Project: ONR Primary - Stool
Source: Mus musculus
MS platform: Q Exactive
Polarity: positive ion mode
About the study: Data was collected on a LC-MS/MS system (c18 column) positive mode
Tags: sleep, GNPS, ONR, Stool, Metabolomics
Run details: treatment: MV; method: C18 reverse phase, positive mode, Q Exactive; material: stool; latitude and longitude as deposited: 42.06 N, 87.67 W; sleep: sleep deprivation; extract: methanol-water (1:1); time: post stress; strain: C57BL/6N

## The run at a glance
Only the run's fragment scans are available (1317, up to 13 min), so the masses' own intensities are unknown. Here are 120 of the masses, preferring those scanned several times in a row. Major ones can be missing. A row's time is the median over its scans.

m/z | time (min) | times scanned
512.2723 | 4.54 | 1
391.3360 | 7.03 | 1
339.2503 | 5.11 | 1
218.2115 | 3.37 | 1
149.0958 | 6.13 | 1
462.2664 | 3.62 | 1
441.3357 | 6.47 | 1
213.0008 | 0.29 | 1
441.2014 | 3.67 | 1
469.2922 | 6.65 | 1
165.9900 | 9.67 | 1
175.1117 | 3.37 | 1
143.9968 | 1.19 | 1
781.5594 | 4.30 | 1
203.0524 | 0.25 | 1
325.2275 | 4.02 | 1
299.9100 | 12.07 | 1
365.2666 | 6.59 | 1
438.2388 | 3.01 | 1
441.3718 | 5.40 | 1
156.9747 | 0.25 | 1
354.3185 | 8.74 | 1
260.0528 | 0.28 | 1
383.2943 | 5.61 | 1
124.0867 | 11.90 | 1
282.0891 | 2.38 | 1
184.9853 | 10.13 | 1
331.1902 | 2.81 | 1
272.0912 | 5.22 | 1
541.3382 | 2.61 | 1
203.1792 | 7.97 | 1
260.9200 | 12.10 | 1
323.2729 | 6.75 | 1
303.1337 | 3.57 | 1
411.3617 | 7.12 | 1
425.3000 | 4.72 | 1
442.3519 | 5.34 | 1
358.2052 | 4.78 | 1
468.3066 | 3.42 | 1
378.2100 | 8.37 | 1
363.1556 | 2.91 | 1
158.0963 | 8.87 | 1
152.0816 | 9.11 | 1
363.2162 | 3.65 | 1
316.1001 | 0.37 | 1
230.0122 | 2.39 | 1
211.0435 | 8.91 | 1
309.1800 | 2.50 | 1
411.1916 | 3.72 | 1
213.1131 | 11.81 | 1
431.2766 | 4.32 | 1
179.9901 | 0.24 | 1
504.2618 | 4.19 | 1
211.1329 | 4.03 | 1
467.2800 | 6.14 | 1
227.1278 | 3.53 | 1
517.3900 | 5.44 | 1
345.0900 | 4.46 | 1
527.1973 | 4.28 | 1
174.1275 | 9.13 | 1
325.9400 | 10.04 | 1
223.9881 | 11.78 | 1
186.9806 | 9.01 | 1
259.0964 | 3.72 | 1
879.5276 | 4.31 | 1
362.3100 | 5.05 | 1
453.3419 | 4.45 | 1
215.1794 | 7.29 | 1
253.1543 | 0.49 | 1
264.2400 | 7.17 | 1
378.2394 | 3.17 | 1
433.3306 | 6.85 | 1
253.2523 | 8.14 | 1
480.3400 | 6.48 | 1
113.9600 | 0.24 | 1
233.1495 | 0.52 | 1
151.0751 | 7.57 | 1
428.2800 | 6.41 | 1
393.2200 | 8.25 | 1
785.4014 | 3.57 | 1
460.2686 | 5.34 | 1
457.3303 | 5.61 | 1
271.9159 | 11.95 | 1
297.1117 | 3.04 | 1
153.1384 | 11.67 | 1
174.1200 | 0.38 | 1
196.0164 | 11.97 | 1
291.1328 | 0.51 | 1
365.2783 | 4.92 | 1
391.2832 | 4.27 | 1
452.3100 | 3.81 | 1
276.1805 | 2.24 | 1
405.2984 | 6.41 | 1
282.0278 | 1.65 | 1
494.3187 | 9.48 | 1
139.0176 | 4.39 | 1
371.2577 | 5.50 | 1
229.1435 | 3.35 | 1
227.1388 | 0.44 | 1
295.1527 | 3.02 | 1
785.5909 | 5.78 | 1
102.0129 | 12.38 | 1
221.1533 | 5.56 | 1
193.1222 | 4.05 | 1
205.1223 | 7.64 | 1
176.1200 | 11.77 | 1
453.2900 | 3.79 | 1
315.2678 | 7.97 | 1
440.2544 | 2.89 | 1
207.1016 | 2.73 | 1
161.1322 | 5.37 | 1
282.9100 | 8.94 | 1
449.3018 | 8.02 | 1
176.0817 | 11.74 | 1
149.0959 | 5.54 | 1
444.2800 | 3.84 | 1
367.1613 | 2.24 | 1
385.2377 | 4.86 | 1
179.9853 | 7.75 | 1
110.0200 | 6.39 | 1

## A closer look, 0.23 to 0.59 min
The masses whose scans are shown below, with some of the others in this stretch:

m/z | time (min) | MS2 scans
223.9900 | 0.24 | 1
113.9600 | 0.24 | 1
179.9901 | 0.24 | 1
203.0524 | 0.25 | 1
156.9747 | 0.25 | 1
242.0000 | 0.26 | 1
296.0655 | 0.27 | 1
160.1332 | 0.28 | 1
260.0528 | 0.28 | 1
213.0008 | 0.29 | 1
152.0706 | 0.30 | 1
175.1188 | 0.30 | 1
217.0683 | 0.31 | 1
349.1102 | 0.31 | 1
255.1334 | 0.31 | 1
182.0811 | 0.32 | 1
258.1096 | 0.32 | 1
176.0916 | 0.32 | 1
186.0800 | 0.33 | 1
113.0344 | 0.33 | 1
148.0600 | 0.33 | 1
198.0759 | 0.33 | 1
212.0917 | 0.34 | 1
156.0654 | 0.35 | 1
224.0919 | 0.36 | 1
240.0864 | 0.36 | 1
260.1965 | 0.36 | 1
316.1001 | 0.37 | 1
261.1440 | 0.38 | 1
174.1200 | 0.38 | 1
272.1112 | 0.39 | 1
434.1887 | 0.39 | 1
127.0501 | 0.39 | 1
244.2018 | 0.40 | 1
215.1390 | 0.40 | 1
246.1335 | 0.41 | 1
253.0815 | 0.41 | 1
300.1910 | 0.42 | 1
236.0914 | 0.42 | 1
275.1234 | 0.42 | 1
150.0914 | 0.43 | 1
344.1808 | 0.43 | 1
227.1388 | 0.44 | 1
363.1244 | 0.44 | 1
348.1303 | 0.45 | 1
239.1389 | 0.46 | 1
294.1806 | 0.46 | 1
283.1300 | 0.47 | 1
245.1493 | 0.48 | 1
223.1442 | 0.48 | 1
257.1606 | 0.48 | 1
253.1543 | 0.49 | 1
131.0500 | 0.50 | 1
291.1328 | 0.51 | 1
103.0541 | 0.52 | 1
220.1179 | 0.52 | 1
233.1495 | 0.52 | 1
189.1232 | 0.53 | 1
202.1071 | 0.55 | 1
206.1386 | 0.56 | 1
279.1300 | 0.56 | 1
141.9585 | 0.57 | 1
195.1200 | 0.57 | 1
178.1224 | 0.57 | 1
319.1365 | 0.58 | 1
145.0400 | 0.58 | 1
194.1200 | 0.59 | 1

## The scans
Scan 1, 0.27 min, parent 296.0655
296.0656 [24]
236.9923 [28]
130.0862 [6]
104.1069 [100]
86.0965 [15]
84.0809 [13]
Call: Best structure, with high confidence: Glycero-3-phosphocholine, C[N+](C)(C)CCOP(=O)([O-])OCC(O)CO (C8H20NO6P, [M+K]+). Confidence 0.95. Likely class: Glycerophospholipids.
Fragment ions:
- 84.0809 = C5H10N+
- 86.0965 = C5H12N+
- 104.1069 = C5H14NO+ choline
- 130.0862 = C6H12NO2+
- 236.9923 = C5H11KO6P+ (loss of C3H9N)
- 296.0656 = C8H20KNO6P+ precursor
Candidates for C8H20NO6P [M+K]+, with the chance of each:
- 95% Glycero-3-phosphocholine, C[N+](C)(C)CCOP(=O)([O-])OCC(O)CO
- 5% none of these

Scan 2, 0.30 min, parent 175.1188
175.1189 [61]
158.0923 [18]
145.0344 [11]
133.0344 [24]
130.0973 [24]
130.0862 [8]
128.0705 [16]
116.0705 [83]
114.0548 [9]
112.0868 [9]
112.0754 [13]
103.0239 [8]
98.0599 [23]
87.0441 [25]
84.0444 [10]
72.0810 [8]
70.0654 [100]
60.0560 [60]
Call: C6H14N4O2, [M+H]+: Arginine or an isomer (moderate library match). C(CCNC(=N)N)C(N)C(=O)O. Class: Organic acids and derivatives / Carboxylic acids and derivatives.
Fragment ions:
- 70.0654 = C4H8N+ (loss of C2H7N3O2)
- 72.0810 = C4H10N+ (loss of C2H5N3O2)
- 98.0599 = C5H8NO+ (loss of CH7N3O)
- 112.0868 = C5H10N3+ (loss of CH5NO2)
- 116.0705 = C5H10NO2+ (loss of CH5N3)
- 130.0973 = C5H12N3O+ (loss of CH3NO)
- 158.0923 = C6H12N3O2+ (loss of NH3)
- 175.1189 = C6H15N4O2+ precursor

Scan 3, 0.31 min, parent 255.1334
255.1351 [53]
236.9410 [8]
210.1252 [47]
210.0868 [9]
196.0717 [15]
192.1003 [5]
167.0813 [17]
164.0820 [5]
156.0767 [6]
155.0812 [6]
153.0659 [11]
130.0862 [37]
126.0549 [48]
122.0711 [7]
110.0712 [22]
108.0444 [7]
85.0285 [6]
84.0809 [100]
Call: Likely formula C12H18N2O4 ([M+H]+, ion C12H19N2O4+). Confidence 0.74. Likely class: Carboxylic acids and derivatives.
Fragment ions:
- 84.0809 = C5H10N+ (loss of C7H9NO4)
- 85.0285 = C4H5O2+ (loss of C8H14N2O2)
- 108.0444 = C6H6NO+ (loss of C6H13NO3)
- 126.0549 = C6H8NO2+ (loss of C6H11NO2)
- 130.0862 = C6H12NO2+ (loss of C6H7NO2)
- 153.0659 = C7H9N2O2+ (loss of C5H10O2)
- 155.0812 = C7H11N2O2+ (loss of C5H8O2)
- 167.0813 = C8H11N2O2+ (loss of C4H8O2)
- 255.1351 = C12H19N2O4+ precursor
Candidates for C12H18N2O4 [M+H]+, with the chance of each:
- 17% Pyridosine, Cc1cc(=O)c(O)cn1CCCCC(N)C(=O)O
- 6% Furosine, NC(CCCCNCC(=O)c1ccco1)C(=O)O
- 77% none of these

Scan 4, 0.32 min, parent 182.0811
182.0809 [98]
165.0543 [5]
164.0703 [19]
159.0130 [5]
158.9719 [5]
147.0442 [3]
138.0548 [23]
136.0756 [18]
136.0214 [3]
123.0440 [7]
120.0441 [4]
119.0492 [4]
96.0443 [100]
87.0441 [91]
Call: Composition C9H12NO3+; not identified further. Confidence 1.00.
Fragment ions:
- 87.0441 = C4H7O2+ (loss of C5H5NO)
- 96.0443 = C5H6NO+ (loss of C4H6O2)
- 120.0441 = C7H6NO+ (loss of C2H6O2)
- 123.0440 = C7H7O2+ (loss of C2H5NO)
- 136.0756 = C8H10NO+ (loss of CH2O2)
- 138.0548 = C7H8NO2+ (loss of C2H4O)
- 164.0703 = C9H10NO2+ (loss of H2O)
- 165.0543 = C9H9O3+ (loss of NH3)
- 182.0809 = C9H12NO3+ precursor
Candidates for C9H11NO3 [M+H]+, with the chance of each:
- 6% 4-(4-oxo-1-pyridinyl)butanoic acid, O=C(O)CCCn1ccc(=O)cc1
- 4% 4-(2-oxo-1-pyridinyl)butanoic acid, O=C(O)CCCn1ccccc1=O
- 4% O=C([O-])CCC[n+]1cccc(O)c1 (in silico)
- 86% none of these

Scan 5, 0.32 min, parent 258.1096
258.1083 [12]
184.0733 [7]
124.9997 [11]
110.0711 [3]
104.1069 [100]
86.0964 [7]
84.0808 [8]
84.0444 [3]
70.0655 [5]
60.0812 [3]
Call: Appears at about the same time as scan 1, and the two masses fit one molecule, C8H20NO6P, as [M+K]+ there and [M+H]+ here. Without that clue: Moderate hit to Glycero-3-phosphocholine, C[N+](C)(C)CCOP(=O)(O)OCC(O)CO; C8H21NO6P as [M]+. The formula is firmer than the structure. (Lipids and lipid-like molecules > Glycerophospholipids).
Fragment ions:
- 60.0812 = C3H10N+ (loss of C5H11O6P)
- 86.0964 = C5H12N+ (loss of C3H9O6P)
- 104.1069 = C5H14NO+ (loss of C3H7O5P)
- 124.9997 = C2H6O4P+ (loss of C6H15NO2)
- 184.0733 = C5H15NO4P+ (loss of C3H6O2)
- 258.1083 = C8H21NO6P+ precursor

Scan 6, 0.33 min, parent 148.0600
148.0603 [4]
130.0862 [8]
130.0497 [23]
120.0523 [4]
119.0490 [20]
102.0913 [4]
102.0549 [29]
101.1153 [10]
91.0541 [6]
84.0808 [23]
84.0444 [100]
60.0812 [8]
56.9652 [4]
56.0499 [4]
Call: Best structure, with high confidence: glutamic acid, NC(CCC(=O)O)C(=O)O (C5H9NO4, [M+H]+). Confidence 0.94. Likely class: Carboxylic acids and derivatives.
Fragment ions:
- 60.0812 = C3H10N+ (loss of C2O4)
- 84.0444 = C4H6NO+ (loss of CH2O2 + H2O)
- 102.0549 = C4H8NO2+ (loss of CH2O2)
- 130.0497 = C5H8NO3+ (loss of H2O)
- 148.0603 = C5H10NO4+ precursor
Candidates for C5H9NO4 [M+H]+, with the chance of each:
- 94% glutamic acid, NC(CCC(=O)O)C(=O)O
- 6% none of these

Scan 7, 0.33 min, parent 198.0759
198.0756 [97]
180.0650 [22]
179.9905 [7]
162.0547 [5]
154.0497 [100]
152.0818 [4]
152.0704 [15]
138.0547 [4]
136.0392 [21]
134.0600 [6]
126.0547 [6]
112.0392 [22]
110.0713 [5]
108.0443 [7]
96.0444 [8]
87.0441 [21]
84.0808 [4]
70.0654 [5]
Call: Composition C9H12NO4+; not identified further. Confidence 0.99.
Fragment ions:
- 70.0654 = C4H8N+ (loss of C5H4O4)
- 84.0808 = C5H10N+ (loss of C4H2O4)
- 87.0441 = C4H7O2+ (loss of C5H5NO2)
- 96.0444 = C5H6NO+ (loss of C4H6O3)
- 108.0443 = C6H6NO+ (loss of C3H6O3)
- 112.0392 = C5H6NO2+ (loss of C4H6O2)
- 126.0547 = C6H8NO2+ (loss of C3H4O2)
- 134.0600 = C8H8NO+ (loss of CH2O2 + H2O)
- 136.0392 = C7H6NO2+ (loss of C2H6O2)
- 138.0547 = C7H8NO2+ (loss of C2H4O2)
- 152.0704 = C8H10NO2+ (loss of CH2O2)
- 154.0497 = C7H8NO3+ (loss of C2H4O)
- 162.0547 = C9H8NO2+ (loss of 2 H2O)
- 180.0650 = C9H10NO3+ (loss of H2O)
- 198.0756 = C9H12NO4+ precursor

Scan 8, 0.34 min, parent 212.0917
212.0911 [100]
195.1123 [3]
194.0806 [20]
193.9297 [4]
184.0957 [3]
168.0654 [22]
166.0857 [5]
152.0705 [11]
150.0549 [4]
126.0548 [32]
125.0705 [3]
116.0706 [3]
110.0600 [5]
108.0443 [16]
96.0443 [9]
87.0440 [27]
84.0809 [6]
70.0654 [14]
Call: Likely formula C10H13NO4 ([M+H]+, ion C10H14NO4+). Confidence 0.81.
Fragment ions:
- 70.0654 = C4H8N+ (loss of C6H6O4)
- 84.0809 = C5H10N+ (loss of C5H4O4)
- 87.0440 = C4H7O2+ (loss of C6H7NO2)
- 96.0443 = C5H6NO+ (loss of C5H8O3)
- 108.0443 = C6H6NO+ (loss of C4H8O3)
- 110.0600 = C6H8NO+ (loss of C4H6O3)
- 116.0706 = C5H10NO2+ (loss of C5H4O2)
- 126.0548 = C6H8NO2+ (loss of C4H6O2)
- 150.0549 = C8H8NO2+ (loss of C2H6O2)
- 152.0705 = C8H10NO2+ (loss of C2H4O2)
- 166.0857 = C9H12NO2+ (loss of CH2O2)
- 168.0654 = C8H10NO3+ (loss of C2H4O)
- 184.0957 = C9H14NO3+ (loss of CO)
- 194.0806 = C10H12NO3+ (loss of H2O)
- 212.0911 = C10H14NO4+ precursor
Candidates for C10H13NO4 [M+H]+, with the chance of each:
- 14% 4-[2-formyl-5-(hydroxymethyl)pyrrol-1-yl]butanoic acid, O=Cc1ccc(CO)n1CCCC(=O)O
- 86% none of these

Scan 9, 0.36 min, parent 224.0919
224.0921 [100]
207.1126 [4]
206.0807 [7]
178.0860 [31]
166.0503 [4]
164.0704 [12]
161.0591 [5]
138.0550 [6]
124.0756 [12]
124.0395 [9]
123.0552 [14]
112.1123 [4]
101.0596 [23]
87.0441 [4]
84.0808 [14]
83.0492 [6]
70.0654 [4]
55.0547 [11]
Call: Composition C11H14NO4+; not identified further. Confidence 0.97.
Fragment ions:
- 55.0547 = C4H7+ (loss of C7H7NO4)
- 70.0654 = C4H8N+ (loss of C7H6O4)
- 83.0492 = C5H7O+ (loss of C6H7NO3)
- 84.0808 = C5H10N+ (loss of C6H4O4)
- 87.0441 = C4H7O2+ (loss of C7H7NO2)
- 101.0596 = C5H9O2+ (loss of C6H5NO2)
- 124.0395 = C6H6NO2+ (loss of C5H8O2)
- 124.0756 = C7H10NO+ (loss of C4H4O3)
- 138.0550 = C7H8NO2+ (loss of C4H6O2)
- 161.0591 = C10H9O2+ (loss of CH5NO2)
- 164.0704 = C9H10NO2+ (loss of C2H4O2)
- 166.0503 = C8H8NO3+ (loss of C3H6O)
- 178.0860 = C10H12NO2+ (loss of CH2O2)
- 206.0807 = C11H12NO3+ (loss of H2O)
- 224.0921 = C11H14NO4+ precursor

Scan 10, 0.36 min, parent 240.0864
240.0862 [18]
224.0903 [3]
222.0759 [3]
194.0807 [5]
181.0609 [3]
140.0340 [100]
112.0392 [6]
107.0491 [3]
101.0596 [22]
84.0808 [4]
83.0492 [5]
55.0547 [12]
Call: Likely formula C11H13NO5 ([M+H]+, ion C11H14NO5+). Confidence 0.93. Likely class: Pyridines and derivatives.
Fragment ions:
- 55.0547 = C4H7+ (loss of C7H7NO5)
- 83.0492 = C5H7O+ (loss of C6H7NO4)
- 101.0596 = C5H9O2+ (loss of C6H5NO3)
- 112.0392 = C5H6NO2+ (loss of C6H8O3)
- 140.0340 = C6H6NO3+ (loss of C5H8O2)
- 194.0807 = C10H12NO3+ (loss of CH2O2)
- 240.0862 = C11H14NO5+ precursor

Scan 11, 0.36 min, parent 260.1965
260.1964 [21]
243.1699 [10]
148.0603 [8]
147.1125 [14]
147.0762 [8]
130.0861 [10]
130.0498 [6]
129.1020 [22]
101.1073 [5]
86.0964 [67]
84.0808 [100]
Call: [M+H]+ of C12H25N3O3: H-Lys-Leu-OH, CC(C)CC(NC(=O)C(N)CCCCN)C(=O)O, or an isomer much like it. Confidence 0.91. Likely class: Carboxylic acids and derivatives.
Fragment ions:
- 84.0808 = C5H10N+ (loss of C7H16N2O3)
- 86.0964 = C5H12N+ (loss of C7H14N2O3)
- 101.1073 = C5H13N2+ (loss of C7H13NO3)
- 129.1020 = C6H13N2O+ (loss of C6H13NO2)
- 130.0498 = C5H8NO3+ (loss of C7H18N2)
- 130.0861 = C6H12NO2+ (loss of C6H14N2O)
- 147.0762 = C5H11N2O3+ (loss of C7H15N)
- 147.1125 = C6H15N2O2+ (loss of C6H11NO)
- 243.1699 = C12H23N2O3+ (loss of NH3)
- 260.1964 = C12H26N3O3+ precursor
Candidates for C12H25N3O3 [M+H]+, with the chance of each:
- 40% H-Lys-Leu-OH, CC(C)CC(NC(=O)C(N)CCCCN)C(=O)O
- 4% Lysyl-Isoleucine, CCC(C)C(NC(=O)C(N)CCCCN)C(=O)O
- 56% none of these

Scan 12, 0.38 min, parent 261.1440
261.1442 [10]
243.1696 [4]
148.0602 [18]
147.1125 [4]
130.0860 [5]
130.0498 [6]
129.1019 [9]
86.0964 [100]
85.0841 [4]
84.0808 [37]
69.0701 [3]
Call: [M+H]+, C11H20N2O5, CC(C)CC(N)C(=O)NC(CCC(=O)O)C(=O)O, Leu-Glu [level 2] Isomers are not excluded. Class: Carboxylic acids and derivatives.
Fragment ions:
- 69.0701 = C5H9+ (loss of C6H12N2O5)
- 84.0808 = C5H10N+ (loss of C6H11NO5)
- 86.0964 = C5H12N+ (loss of C6H9NO5)
- 129.1019 = C6H13N2O+ (loss of C5H8O4)
- 130.0498 = C5H8NO3+ (loss of C6H13NO2)
- 130.0860 = C6H12NO2+ (loss of C5H9NO3)
- 147.1125 = C6H15N2O2+ (loss of C5H6O3)
- 148.0602 = C5H10NO4+ (loss of C6H11NO)
- 261.1442 = C11H21N2O5+ precursor

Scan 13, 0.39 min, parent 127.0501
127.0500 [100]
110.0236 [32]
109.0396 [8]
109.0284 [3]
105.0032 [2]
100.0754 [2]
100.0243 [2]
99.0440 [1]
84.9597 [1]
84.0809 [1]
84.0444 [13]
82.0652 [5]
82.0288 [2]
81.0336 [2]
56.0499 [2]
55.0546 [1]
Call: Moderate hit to Thymine, c1(O)nc(O)ncc1C; C5H6N2O2 as [M+H]+. The formula is firmer than the structure. Compound class: Organoheterocyclic compounds / Diazines.
Fragment ions:
- 56.0499 = C3H6N+ (loss of C2HNO2)
- 82.0288 = C4H4NO+ (loss of CH3NO)
- 84.0444 = C4H6NO+ (loss of HNCO)
- 109.0396 = C5H5N2O+ (loss of H2O)
- 110.0236 = C5H4NO2+ (loss of NH3)
- 127.0500 = C5H7N2O2+ precursor

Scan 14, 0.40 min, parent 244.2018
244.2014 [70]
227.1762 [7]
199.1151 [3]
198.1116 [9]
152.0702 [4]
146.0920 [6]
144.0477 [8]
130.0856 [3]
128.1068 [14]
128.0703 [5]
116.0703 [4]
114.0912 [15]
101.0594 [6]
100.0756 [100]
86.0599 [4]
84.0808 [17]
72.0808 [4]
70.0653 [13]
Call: Likely formula C12H25N3O2 ([M+H]+, ion C12H26N3O2+). Confidence 0.94. Likely class: Carboxylic acids and derivatives.
Fragment ions:
- 70.0653 = C4H8N+ (loss of C8H18N2O2)
- 84.0808 = C5H10N+ (loss of C7H16N2O2)
- 86.0599 = C4H8NO+ (loss of C8H18N2O)
- 100.0756 = C5H10NO+ (loss of C7H16N2O)
- 101.0594 = C5H9O2+ (loss of C7H17N3)
- 114.0912 = C6H12NO+ (loss of C6H14N2O)
- 128.0703 = C6H10NO2+ (loss of C6H16N2)
- 128.1068 = C7H14NO+ (loss of C5H12N2O)
- 146.0920 = C5H12N3O2+ (loss of C7H14)
- 227.1762 = C12H23N2O2+ (loss of NH3)
- 244.2014 = C12H26N3O2+ precursor
Candidates for C12H25N3O2 [M+H]+, with the chance of each:
- 17% CCC(=O)NCCCCNCCCNC(C)=O (in silico)
- 4% CCC(=O)NCCCNCCCCNC(C)=O (in silico)
- 79% none of these

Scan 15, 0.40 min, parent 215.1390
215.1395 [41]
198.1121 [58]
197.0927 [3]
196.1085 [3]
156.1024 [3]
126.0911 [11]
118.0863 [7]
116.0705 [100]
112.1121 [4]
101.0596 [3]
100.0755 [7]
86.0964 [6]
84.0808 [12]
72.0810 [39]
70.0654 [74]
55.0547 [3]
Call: Likely formula C10H18N2O3 ([M+H]+, ion C10H19N2O3+). Confidence 0.98. Likely class: Carboxylic acids and derivatives.
Fragment ions:
- 70.0654 = C4H8N+ (loss of C6H11NO3)
- 72.0810 = C4H10N+ (loss of C6H9NO3)
- 84.0808 = C5H10N+ (loss of C5H9NO3)
- 86.0964 = C5H12N+ (loss of C5H7NO3)
- 100.0755 = C5H10NO+ (loss of C5H9NO2)
- 112.1121 = C7H14N+ (loss of C3H5NO3)
- 116.0705 = C5H10NO2+ (loss of C5H9NO)
- 118.0863 = C5H12NO2+ (loss of C5H7NO)
- 126.0911 = C7H12NO+ (loss of C3H7NO2)
- 198.1121 = C10H16NO3+ (loss of NH3)
- 215.1395 = C10H19N2O3+ precursor
Candidates for C10H18N2O3 [M+H]+, with the chance of each:
- 19% 1-(5-aminopentanoyl)pyrrolidine-2-carboxylic acid, NCCCCC(=O)N1CCCC1C(=O)O (in silico)
- 81% none of these

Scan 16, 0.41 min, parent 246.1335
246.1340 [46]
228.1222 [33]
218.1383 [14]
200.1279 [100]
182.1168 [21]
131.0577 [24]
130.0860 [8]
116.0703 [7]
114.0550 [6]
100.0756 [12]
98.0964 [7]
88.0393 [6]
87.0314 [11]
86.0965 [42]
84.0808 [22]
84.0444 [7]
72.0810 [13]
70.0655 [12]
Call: Composition C11H20NO5+; not identified further. Confidence 1.00. Likely class: Carboxylic acids and derivatives.
Fragment ions:
- 70.0655 = C4H8N+ (loss of C7H12O5)
- 72.0810 = C4H10N+ (loss of C7H10O5)
- 84.0444 = C4H6NO+ (loss of C7H14O4)
- 84.0808 = C5H10N+ (loss of C6H10O5)
- 86.0965 = C5H12N+ (loss of C6H8O5)
- 88.0393 = C3H6NO2+ (loss of C8H14O3)
- 98.0964 = C6H12N+ (loss of C5H8O5)
- 100.0756 = C5H10NO+ (loss of C6H10O4)
- 114.0550 = C5H8NO2+ (loss of C6H12O3)
- 116.0703 = C5H10NO2+ (loss of C6H10O3)
- 130.0860 = C6H12NO2+ (loss of C5H8O3)
- 182.1168 = C10H16NO2+ (loss of CH2O2 + H2O)
- 200.1279 = C10H18NO3+ (loss of CH2O2)
- 218.1383 = C10H20NO4+ (loss of CO)
- 228.1222 = C11H18NO4+ (loss of H2O)
- 246.1340 = C11H20NO5+ precursor

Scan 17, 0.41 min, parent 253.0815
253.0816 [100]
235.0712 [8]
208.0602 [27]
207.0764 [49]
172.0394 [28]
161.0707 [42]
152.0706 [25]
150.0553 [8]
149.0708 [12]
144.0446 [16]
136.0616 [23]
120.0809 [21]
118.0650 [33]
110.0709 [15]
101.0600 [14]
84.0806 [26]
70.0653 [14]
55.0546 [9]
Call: Likely formula C11H12N2O5 ([M+H]+, ion C11H13N2O5+). Confidence 0.84.
Fragment ions:
- 55.0546 = C4H7+ (loss of C7H6N2O5)
- 70.0653 = C4H8N+ (loss of C7H5NO5)
- 84.0806 = C5H10N+ (loss of C6H3NO5)
- 101.0600 = C5H9O2+ (loss of C6H4N2O3)
- 118.0650 = C8H8N+ (loss of C3H5NO5)
- 120.0809 = C8H10N+ (loss of C3H3NO5)
- 144.0446 = C9H6NO+ (loss of C2H7NO4)
- 149.0708 = C8H9N2O+ (loss of C3H4O4)
- 150.0553 = C8H8NO2+ (loss of C3H5NO3)
- 152.0706 = C8H10NO2+ (loss of C3H3NO3)
- 161.0707 = C9H9N2O+ (loss of C2H4O4)
- 172.0394 = C10H6NO2+
- 207.0764 = C10H11N2O3+ (loss of CH2O2)
- 208.0602 = C10H10NO4+ (loss of CH3NO)
- 235.0712 = C11H11N2O4+ (loss of H2O)
- 253.0816 = C11H13N2O5+ precursor
Candidates for C11H12N2O5 [M+H]+, with the chance of each:
- 10% 2-[(2-aminobenzoyl)amino]butanedioic acid, Nc1ccccc1C(=O)NC(CC(=O)O)C(=O)O
- 90% none of these

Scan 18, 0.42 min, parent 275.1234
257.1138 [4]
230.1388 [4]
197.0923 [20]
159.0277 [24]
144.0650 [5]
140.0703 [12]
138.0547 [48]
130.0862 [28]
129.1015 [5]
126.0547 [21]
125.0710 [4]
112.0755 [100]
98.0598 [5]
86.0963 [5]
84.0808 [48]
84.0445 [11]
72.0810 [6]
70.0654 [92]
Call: Likely formula C11H18N2O6 ([M+H]+, ion C11H19N2O6+). Confidence 0.98. Likely class: Carboxylic acids and derivatives.
Fragment ions:
- 70.0654 = C4H8N+
- 72.0810 = C4H10N+
- 84.0445 = C4H6NO+ (loss of C7H13NO5)
- 84.0808 = C5H10N+ (loss of C6H9NO6)
- 86.0963 = C5H12N+ (loss of C6H7NO6)
- 98.0598 = C5H8NO+ (loss of C6H11NO5)
- 112.0755 = C6H10NO+ (loss of C5H9NO5)
- 125.0710 = C6H9N2O+ (loss of C5H10O5)
- 126.0547 = C6H8NO2+ (loss of C5H11NO4)
- 129.1015 = C6H13N2O+ (loss of C5H6O5)
- 130.0862 = C6H12NO2+ (loss of C5H7NO4)
- 138.0547 = C7H8NO2+ (loss of C4H11NO4)
- 140.0703 = C7H10NO2+ (loss of C4H9NO4)
- 144.0650 = C6H10NO3+ (loss of C5H9NO3)
- 159.0277 = C6H7O5+ (loss of C5H12N2O)
- 197.0923 = C9H13N2O3+ (loss of C2H6O3)
- 257.1138 = C11H17N2O5+ (loss of H2O)
Candidates for C11H18N2O6 [M+H]+, with the chance of each:
- 9% CC(=O)NCCCC(NC(=O)CCC(=O)O)C(=O)O (in silico)
- 6% CC(=O)NC(CCCNC(=O)CCC(=O)O)C(=O)O (in silico)
- 85% none of these

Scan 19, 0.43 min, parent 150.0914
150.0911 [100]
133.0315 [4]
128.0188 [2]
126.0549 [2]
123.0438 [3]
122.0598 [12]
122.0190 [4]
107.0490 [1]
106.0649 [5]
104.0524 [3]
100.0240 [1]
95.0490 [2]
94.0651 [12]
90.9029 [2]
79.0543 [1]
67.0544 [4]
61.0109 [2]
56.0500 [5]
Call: Composition C9H12NO+; not identified further. Confidence 0.99.
Fragment ions:
- 56.0500 = C3H6N+ (loss of C6H6O)
- 67.0544 = C5H7+ (loss of C4H5NO)
- 79.0543 = C6H7+ (loss of C3H5NO)
- 94.0651 = C6H8N+ (loss of C3H4O)
- 95.0490 = C6H7O+ (loss of C3H5N)
- 106.0649 = C7H8N+ (loss of C2H4O)
- 107.0490 = C7H7O+ (loss of C2H5N)
- 122.0598 = C7H8NO+ (loss of C2H4)
- 150.0911 = C9H12NO+ precursor

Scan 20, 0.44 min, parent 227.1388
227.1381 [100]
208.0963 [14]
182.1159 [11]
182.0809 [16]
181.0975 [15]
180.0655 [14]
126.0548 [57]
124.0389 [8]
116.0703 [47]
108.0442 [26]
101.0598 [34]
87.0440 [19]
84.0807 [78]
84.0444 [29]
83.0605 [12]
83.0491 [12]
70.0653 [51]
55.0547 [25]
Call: Likely formula C11H18N2O3 ([M+H]+, ion C11H19N2O3+). Confidence 0.85. Likely class: Carboxylic acids and derivatives.
Fragment ions:
- 55.0547 = C4H7+ (loss of C7H12N2O3)
- 70.0653 = C4H8N+ (loss of C7H11NO3)
- 83.0491 = C5H7O+ (loss of C6H12N2O2)
- 83.0605 = C4H7N2+ (loss of C7H12O3)
- 84.0444 = C4H6NO+ (loss of C7H13NO2)
- 84.0807 = C5H10N+ (loss of C6H9NO3)
- 87.0440 = C4H7O2+ (loss of C7H12N2O)
- 101.0598 = C5H9O2+ (loss of C6H10N2O)
- 108.0442 = C6H6NO+ (loss of C5H13NO2)
- 116.0703 = C5H10NO2+ (loss of C6H9NO)
- 124.0389 = C6H6NO2+ (loss of C5H13NO)
- 126.0548 = C6H8NO2+ (loss of C5H11NO)
- 181.0975 = C9H13N2O2+ (loss of C2H6O)
- 182.0809 = C9H12NO3+ (loss of C2H7N)
- 227.1381 = C11H19N2O3+ precursor

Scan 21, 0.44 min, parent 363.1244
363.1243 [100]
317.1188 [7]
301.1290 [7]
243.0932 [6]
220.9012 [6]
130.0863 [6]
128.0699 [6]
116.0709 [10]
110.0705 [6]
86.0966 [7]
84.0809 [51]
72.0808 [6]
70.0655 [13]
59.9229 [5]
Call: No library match. No formula scored well. Precursor loses CH2O2 to 317.1188. Low-mass fragments fit 130.0863 C6H12NO2+, 116.0709 C5H10NO2+, 110.0705 C5H8N3+, 86.0966 C5H12N+, 84.0809 C5H10N+, 72.0808 C4H10N+, 70.0655 C4H8N+.

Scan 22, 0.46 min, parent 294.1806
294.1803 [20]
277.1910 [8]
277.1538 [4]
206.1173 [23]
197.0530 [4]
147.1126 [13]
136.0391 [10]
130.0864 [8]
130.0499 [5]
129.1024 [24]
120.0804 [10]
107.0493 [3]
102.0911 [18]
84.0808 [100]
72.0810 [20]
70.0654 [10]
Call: Composition C15H24N3O3+; not identified further. Confidence 0.99. Likely class: Carboxylic acids and derivatives.
Fragment ions:
- 70.0654 = C4H8N+
- 72.0810 = C4H10N+
- 84.0808 = C5H10N+
- 102.0911 = C5H12NO+ (loss of C10H12N2O2)
- 120.0804 = C8H10N+ (loss of C7H14N2O3)
- 129.1024 = C6H13N2O+ (loss of C9H11NO2)
- 130.0499 = C5H8NO3+ (loss of C10H16N2)
- 130.0864 = C6H12NO2+ (loss of C9H12N2O)
- 136.0391 = C7H6NO2+ (loss of C8H18N2O)
- 147.1126 = C6H15N2O2+ (loss of C9H9NO)
- 206.1173 = C12H16NO2+ (loss of C3H8N2O)
- 294.1803 = C15H24N3O3+ precursor

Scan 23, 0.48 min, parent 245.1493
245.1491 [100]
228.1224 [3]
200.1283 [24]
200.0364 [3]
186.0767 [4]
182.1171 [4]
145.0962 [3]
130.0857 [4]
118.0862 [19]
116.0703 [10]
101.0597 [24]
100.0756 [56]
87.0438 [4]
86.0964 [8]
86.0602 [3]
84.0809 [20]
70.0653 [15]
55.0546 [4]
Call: Composition C11H21N2O4+; not identified further. Confidence 1.00. Likely class: Carboxylic acids and derivatives.
Fragment ions:
- 55.0546 = C4H7+ (loss of C7H14N2O4)
- 70.0653 = C4H8N+ (loss of C7H13NO4)
- 84.0809 = C5H10N+ (loss of C6H11NO4)
- 86.0602 = C4H8NO+ (loss of C7H13NO3)
- 86.0964 = C5H12N+ (loss of C6H9NO4)
- 87.0438 = C4H7O2+ (loss of C7H14N2O2)
- 100.0756 = C5H10NO+ (loss of C6H11NO3)
- 101.0597 = C5H9O2+ (loss of C6H12N2O2)
- 116.0703 = C5H10NO2+ (loss of C6H11NO2)
- 118.0862 = C5H12NO2+ (loss of C6H9NO2)
- 130.0857 = C6H12NO2+ (loss of C5H9NO2)
- 145.0962 = C6H13N2O2+ (loss of C5H8O2)
- 182.1171 = C10H16NO2+ (loss of CH5NO2)
- 186.0767 = C8H12NO4+ (loss of C3H9N)
- 200.1283 = C10H18NO3+ (loss of CH3NO)
- 228.1224 = C11H18NO4+ (loss of NH3)
- 245.1491 = C11H21N2O4+ precursor

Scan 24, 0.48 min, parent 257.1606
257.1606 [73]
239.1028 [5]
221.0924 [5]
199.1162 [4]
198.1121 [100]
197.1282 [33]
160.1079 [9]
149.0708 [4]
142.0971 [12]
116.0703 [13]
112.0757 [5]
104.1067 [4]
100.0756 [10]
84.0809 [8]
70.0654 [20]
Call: Likely formula C11H20N4O3 ([M+H]+, ion C11H21N4O3+). Confidence 0.96. Likely class: Carboxylic acids and derivatives.
Fragment ions:
- 70.0654 = C4H8N+ (loss of C7H13N3O3)
- 84.0809 = C5H10N+ (loss of C6H11N3O3)
- 100.0756 = C5H10NO+ (loss of C6H11N3O2)
- 112.0757 = C6H10NO+ (loss of C5H11N3O2)
- 116.0703 = C5H10NO2+ (loss of C6H11N3O)
- 142.0971 = C6H12N3O+ (loss of C5H9NO2)
- 149.0708 = C8H9N2O+
- 160.1079 = C6H14N3O2+ (loss of C5H7NO)
- 197.1282 = C10H17N2O2+ (loss of CH4N2O)
- 198.1121 = C10H16NO3+ (loss of CH5N3)
- 257.1606 = C11H21N4O3+ precursor
Candidates for C11H20N4O3 [M+H]+, with the chance of each:
- 20% N=C(N)NCCCCC(=O)N1CCCC1C(=O)O (in silico)
- 80% none of these

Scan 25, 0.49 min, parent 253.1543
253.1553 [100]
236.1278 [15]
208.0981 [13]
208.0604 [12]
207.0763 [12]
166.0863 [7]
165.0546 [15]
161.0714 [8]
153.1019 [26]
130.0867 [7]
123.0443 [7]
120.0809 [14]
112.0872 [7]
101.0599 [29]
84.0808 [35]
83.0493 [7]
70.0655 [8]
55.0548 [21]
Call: Ion formula probably C13H21N2O3+. Confidence 0.50.
Fragment ions:
- 55.0548 = C4H7+ (loss of C9H14N2O3)
- 70.0655 = C4H8N+ (loss of C9H13NO3)
- 83.0493 = C5H7O+ (loss of C8H14N2O2)
- 84.0808 = C5H10N+ (loss of C8H11NO3)
- 101.0599 = C5H9O2+ (loss of C8H12N2O)
- 120.0809 = C8H10N+ (loss of C5H11NO3)
- 123.0443 = C7H7O2+ (loss of C6H14N2O)
- 130.0867 = C6H12NO2+ (loss of C7H9NO)
- 153.1019 = C8H13N2O+ (loss of C5H8O2)
- 165.0546 = C9H9O3+ (loss of C4H12N2)
- 166.0863 = C9H12NO2+ (loss of C4H9NO)
- 236.1278 = C13H18NO3+ (loss of NH3)
- 253.1553 = C13H21N2O3+ precursor
Candidates for C13H20N2O3 [M+H]+, with the chance of each:
- 19% NCCCCNC(Cc1ccc(O)cc1)C(=O)O
- 81% none of these

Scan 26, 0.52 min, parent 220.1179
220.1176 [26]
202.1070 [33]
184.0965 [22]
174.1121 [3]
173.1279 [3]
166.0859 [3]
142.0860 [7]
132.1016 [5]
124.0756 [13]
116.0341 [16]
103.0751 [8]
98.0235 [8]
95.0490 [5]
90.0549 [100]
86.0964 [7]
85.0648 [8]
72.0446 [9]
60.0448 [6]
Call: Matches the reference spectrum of pantothenic acid. Formula C9H17NO5, ion [M+H]+, structure CC(C)(CO)C(O)C(=O)NCCC(=O)O. Class: Organooxygen compounds.
Fragment ions:
- 72.0446 = C3H6NO+ (loss of C6H12O4)
- 85.0648 = C5H9O+ (loss of C4H9NO4)
- 86.0964 = C5H12N+ (loss of C4H6O5)
- 90.0549 = C3H8NO2+ (loss of C6H10O3)
- 95.0490 = C6H7O+
- 98.0235 = C4H4NO2+
- 103.0751 = C5H11O2+ (loss of C4H7NO3)
- 116.0341 = C4H6NO3+ (loss of C5H12O2)
- 124.0756 = C7H10NO+
- 142.0860 = C7H12NO2+ (loss of C2H6O3)
- 166.0859 = C9H12NO2+ (loss of 3 H2O)
- 174.1121 = C8H16NO3+ (loss of CH2O2)
- 184.0965 = C9H14NO3+ (loss of 2 H2O)
- 202.1070 = C9H16NO4+ (loss of H2O)
- 220.1176 = C9H18NO5+ precursor

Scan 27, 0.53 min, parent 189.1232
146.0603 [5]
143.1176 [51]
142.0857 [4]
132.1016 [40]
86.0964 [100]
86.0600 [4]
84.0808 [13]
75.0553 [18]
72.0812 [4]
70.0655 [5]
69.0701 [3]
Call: Likely formula C8H16N2O3 ([M+H]+, ion C8H17N2O3+). Confidence 0.95. Likely class: Carboxylic acids and derivatives.
Fragment ions:
- 70.0655 = C4H8N+ (loss of C4H9NO3)
- 75.0553 = C2H7N2O+ (loss of C6H10O2)
- 84.0808 = C5H10N+ (loss of C3H7NO3)
- 86.0964 = C5H12N+ (loss of C3H5NO3)
- 132.1016 = C6H14NO2+ (loss of C2H3NO)
- 143.1176 = C7H15N2O+ (loss of CH2O2)
Candidates for C8H16N2O3 [M+H]+, with the chance of each:
- 15% Gly-Ile, CCC(C)C(NC(=O)CN)C(=O)O
- 12% Gly-Leu, CC(C)CC(NC(=O)CN)C(=O)O
- 73% none of these

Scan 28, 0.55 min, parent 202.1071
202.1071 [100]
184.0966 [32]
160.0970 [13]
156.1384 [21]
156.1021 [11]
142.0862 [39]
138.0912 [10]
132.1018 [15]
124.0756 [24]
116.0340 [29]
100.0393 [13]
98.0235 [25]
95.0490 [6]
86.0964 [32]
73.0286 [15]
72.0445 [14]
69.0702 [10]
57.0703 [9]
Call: Appears at about the same time as scan 26, and together they fit one molecule, C9H17NO5, as [M+H]+ there and [M+H-H2O]+ here. The ion is then C9H16NO4+.
Fragment ions:
- 57.0703 = C4H9+ (loss of C5H7NO4)
- 69.0702 = C5H9+ (loss of C4H7NO4)
- 72.0445 = C3H6NO+ (loss of C6H10O3)
- 73.0286 = C3H5O2+ (loss of C6H11NO2)
- 86.0964 = C5H12N+ (loss of C4H4O4)
- 95.0490 = C6H7O+ (loss of C3H9NO3)
- 98.0235 = C4H4NO2+ (loss of C5H12O2)
- 100.0393 = C4H6NO2+ (loss of C5H10O2)
- 116.0340 = C4H6NO3+ (loss of C5H10O)
- 124.0756 = C7H10NO+ (loss of C2H6O3)
- 132.1018 = C6H14NO2+ (loss of C3H2O2)
- 138.0912 = C8H12NO+ (loss of CH2O2 + H2O)
- 142.0862 = C7H12NO2+ (loss of C2H4O2)
- 156.1021 = C8H14NO2+ (loss of CH2O2)
- 160.0970 = C7H14NO3+ (loss of C2H2O)
- 184.0966 = C9H14NO3+ (loss of H2O)
- 202.1071 = C9H16NO4+ precursor

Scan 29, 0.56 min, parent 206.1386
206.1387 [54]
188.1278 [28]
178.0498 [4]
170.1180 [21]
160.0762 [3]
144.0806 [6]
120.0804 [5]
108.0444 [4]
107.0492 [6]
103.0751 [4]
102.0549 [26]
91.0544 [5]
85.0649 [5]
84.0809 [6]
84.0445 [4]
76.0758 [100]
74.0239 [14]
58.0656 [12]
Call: C9H19NO4, seen as [M+H]+. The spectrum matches Dexpanthenol, CC(C)(CO)C(O)C(=O)NCCCO (MSI level 2). (Lipids and lipid-like molecules / Fatty Acyls).
Fragment ions:
- 58.0656 = C3H8N+ (loss of C6H12O4)
- 74.0239 = C2H4NO2+ (loss of C7H16O2)
- 76.0758 = C3H10NO+ (loss of C6H10O3)
- 84.0445 = C4H6NO+
- 85.0649 = C5H9O+ (loss of C4H11NO3)
- 102.0549 = C4H8NO2+ (loss of C5H12O2)
- 103.0751 = C5H11O2+ (loss of C4H9NO2)
- 170.1180 = C9H16NO2+ (loss of 2 H2O)
- 188.1278 = C9H18NO3+ (loss of H2O)
- 206.1387 = C9H20NO4+ precursor

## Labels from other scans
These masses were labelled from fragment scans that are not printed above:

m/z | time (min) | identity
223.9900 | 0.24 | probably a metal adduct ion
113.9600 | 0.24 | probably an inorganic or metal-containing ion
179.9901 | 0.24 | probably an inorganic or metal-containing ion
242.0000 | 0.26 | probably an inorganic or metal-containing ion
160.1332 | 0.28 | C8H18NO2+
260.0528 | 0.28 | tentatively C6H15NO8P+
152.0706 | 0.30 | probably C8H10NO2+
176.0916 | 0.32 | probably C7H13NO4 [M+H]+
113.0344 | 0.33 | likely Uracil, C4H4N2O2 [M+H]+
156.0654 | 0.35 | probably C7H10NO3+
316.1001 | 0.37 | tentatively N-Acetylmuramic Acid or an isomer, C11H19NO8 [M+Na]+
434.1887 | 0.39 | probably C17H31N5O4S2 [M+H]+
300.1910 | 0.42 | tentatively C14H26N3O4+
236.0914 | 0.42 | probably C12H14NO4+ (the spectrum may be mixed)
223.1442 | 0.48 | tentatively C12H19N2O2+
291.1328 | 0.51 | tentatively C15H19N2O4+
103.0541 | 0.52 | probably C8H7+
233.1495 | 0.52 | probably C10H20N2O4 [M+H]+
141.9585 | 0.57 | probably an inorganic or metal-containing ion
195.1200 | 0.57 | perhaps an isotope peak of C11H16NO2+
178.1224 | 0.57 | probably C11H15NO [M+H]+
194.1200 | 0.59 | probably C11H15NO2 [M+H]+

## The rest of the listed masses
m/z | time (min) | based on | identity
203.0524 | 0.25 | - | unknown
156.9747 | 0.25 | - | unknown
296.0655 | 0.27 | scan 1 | Glycero-3-phosphocholine, C8H20NO6P [M+K]+
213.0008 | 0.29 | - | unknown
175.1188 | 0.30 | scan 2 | tentatively Arginine or an isomer, C6H14N4O2 [M+H]+
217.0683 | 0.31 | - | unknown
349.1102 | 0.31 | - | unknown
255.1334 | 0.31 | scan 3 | probably C12H18N2O4 [M+H]+
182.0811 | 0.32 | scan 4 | C9H12NO3+
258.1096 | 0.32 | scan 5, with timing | tentatively Glycero-3-phosphocholine or an isomer, C8H21NO6P [M]+, though it may just be [M+H]+ of the molecule that gives 296.0655 (Glycero-3-phosphocholine)
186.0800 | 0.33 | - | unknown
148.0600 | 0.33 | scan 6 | glutamic acid, C5H9NO4 [M+H]+
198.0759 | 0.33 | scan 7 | C9H12NO4+
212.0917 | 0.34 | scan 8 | probably C10H13NO4 [M+H]+
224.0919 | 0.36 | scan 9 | C11H14NO4+
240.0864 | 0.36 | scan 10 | probably C11H13NO5 [M+H]+
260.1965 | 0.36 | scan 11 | H-Lys-Leu-OH or an isomer, C12H25N3O3 [M+H]+
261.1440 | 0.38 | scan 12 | putatively Leu-Glu or an isomer, C11H20N2O5 [M+H]+
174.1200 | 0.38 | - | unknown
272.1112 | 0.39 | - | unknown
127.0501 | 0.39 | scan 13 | tentatively Thymine or an isomer, C5H6N2O2 [M+H]+
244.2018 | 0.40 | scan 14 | probably C12H25N3O2 [M+H]+
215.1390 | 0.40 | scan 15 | probably C10H18N2O3 [M+H]+
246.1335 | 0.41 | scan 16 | C11H20NO5+
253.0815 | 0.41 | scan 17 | probably C11H12N2O5 [M+H]+
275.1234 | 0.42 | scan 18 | probably C11H18N2O6 [M+H]+
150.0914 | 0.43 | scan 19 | C9H12NO+
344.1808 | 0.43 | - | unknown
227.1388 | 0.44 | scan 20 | probably C11H18N2O3 [M+H]+
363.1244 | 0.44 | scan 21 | unknown
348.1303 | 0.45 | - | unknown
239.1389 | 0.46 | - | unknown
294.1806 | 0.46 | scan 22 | C15H24N3O3+
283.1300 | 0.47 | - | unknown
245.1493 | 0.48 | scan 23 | C11H21N2O4+
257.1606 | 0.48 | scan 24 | probably C11H20N4O3 [M+H]+
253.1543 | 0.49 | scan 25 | tentatively C13H21N2O3+
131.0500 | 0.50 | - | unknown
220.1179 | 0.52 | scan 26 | putatively pantothenic acid, C9H17NO5 [M+H]+
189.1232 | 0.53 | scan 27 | probably C8H16N2O3 [M+H]+
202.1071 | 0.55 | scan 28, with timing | probably [M+H-H2O]+ of the molecule that gives 220.1179 (putatively pantothenic acid)
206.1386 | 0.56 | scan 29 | putatively Dexpanthenol, C9H19NO4 [M+H]+
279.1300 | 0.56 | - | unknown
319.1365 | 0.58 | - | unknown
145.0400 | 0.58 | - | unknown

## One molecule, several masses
- At 0.52 min, 2 masses probably come from one molecule, putatively pantothenic acid (C9H17NO5): 220.1179 [M+H]+ and 202.1071 [M+H-H2O]+.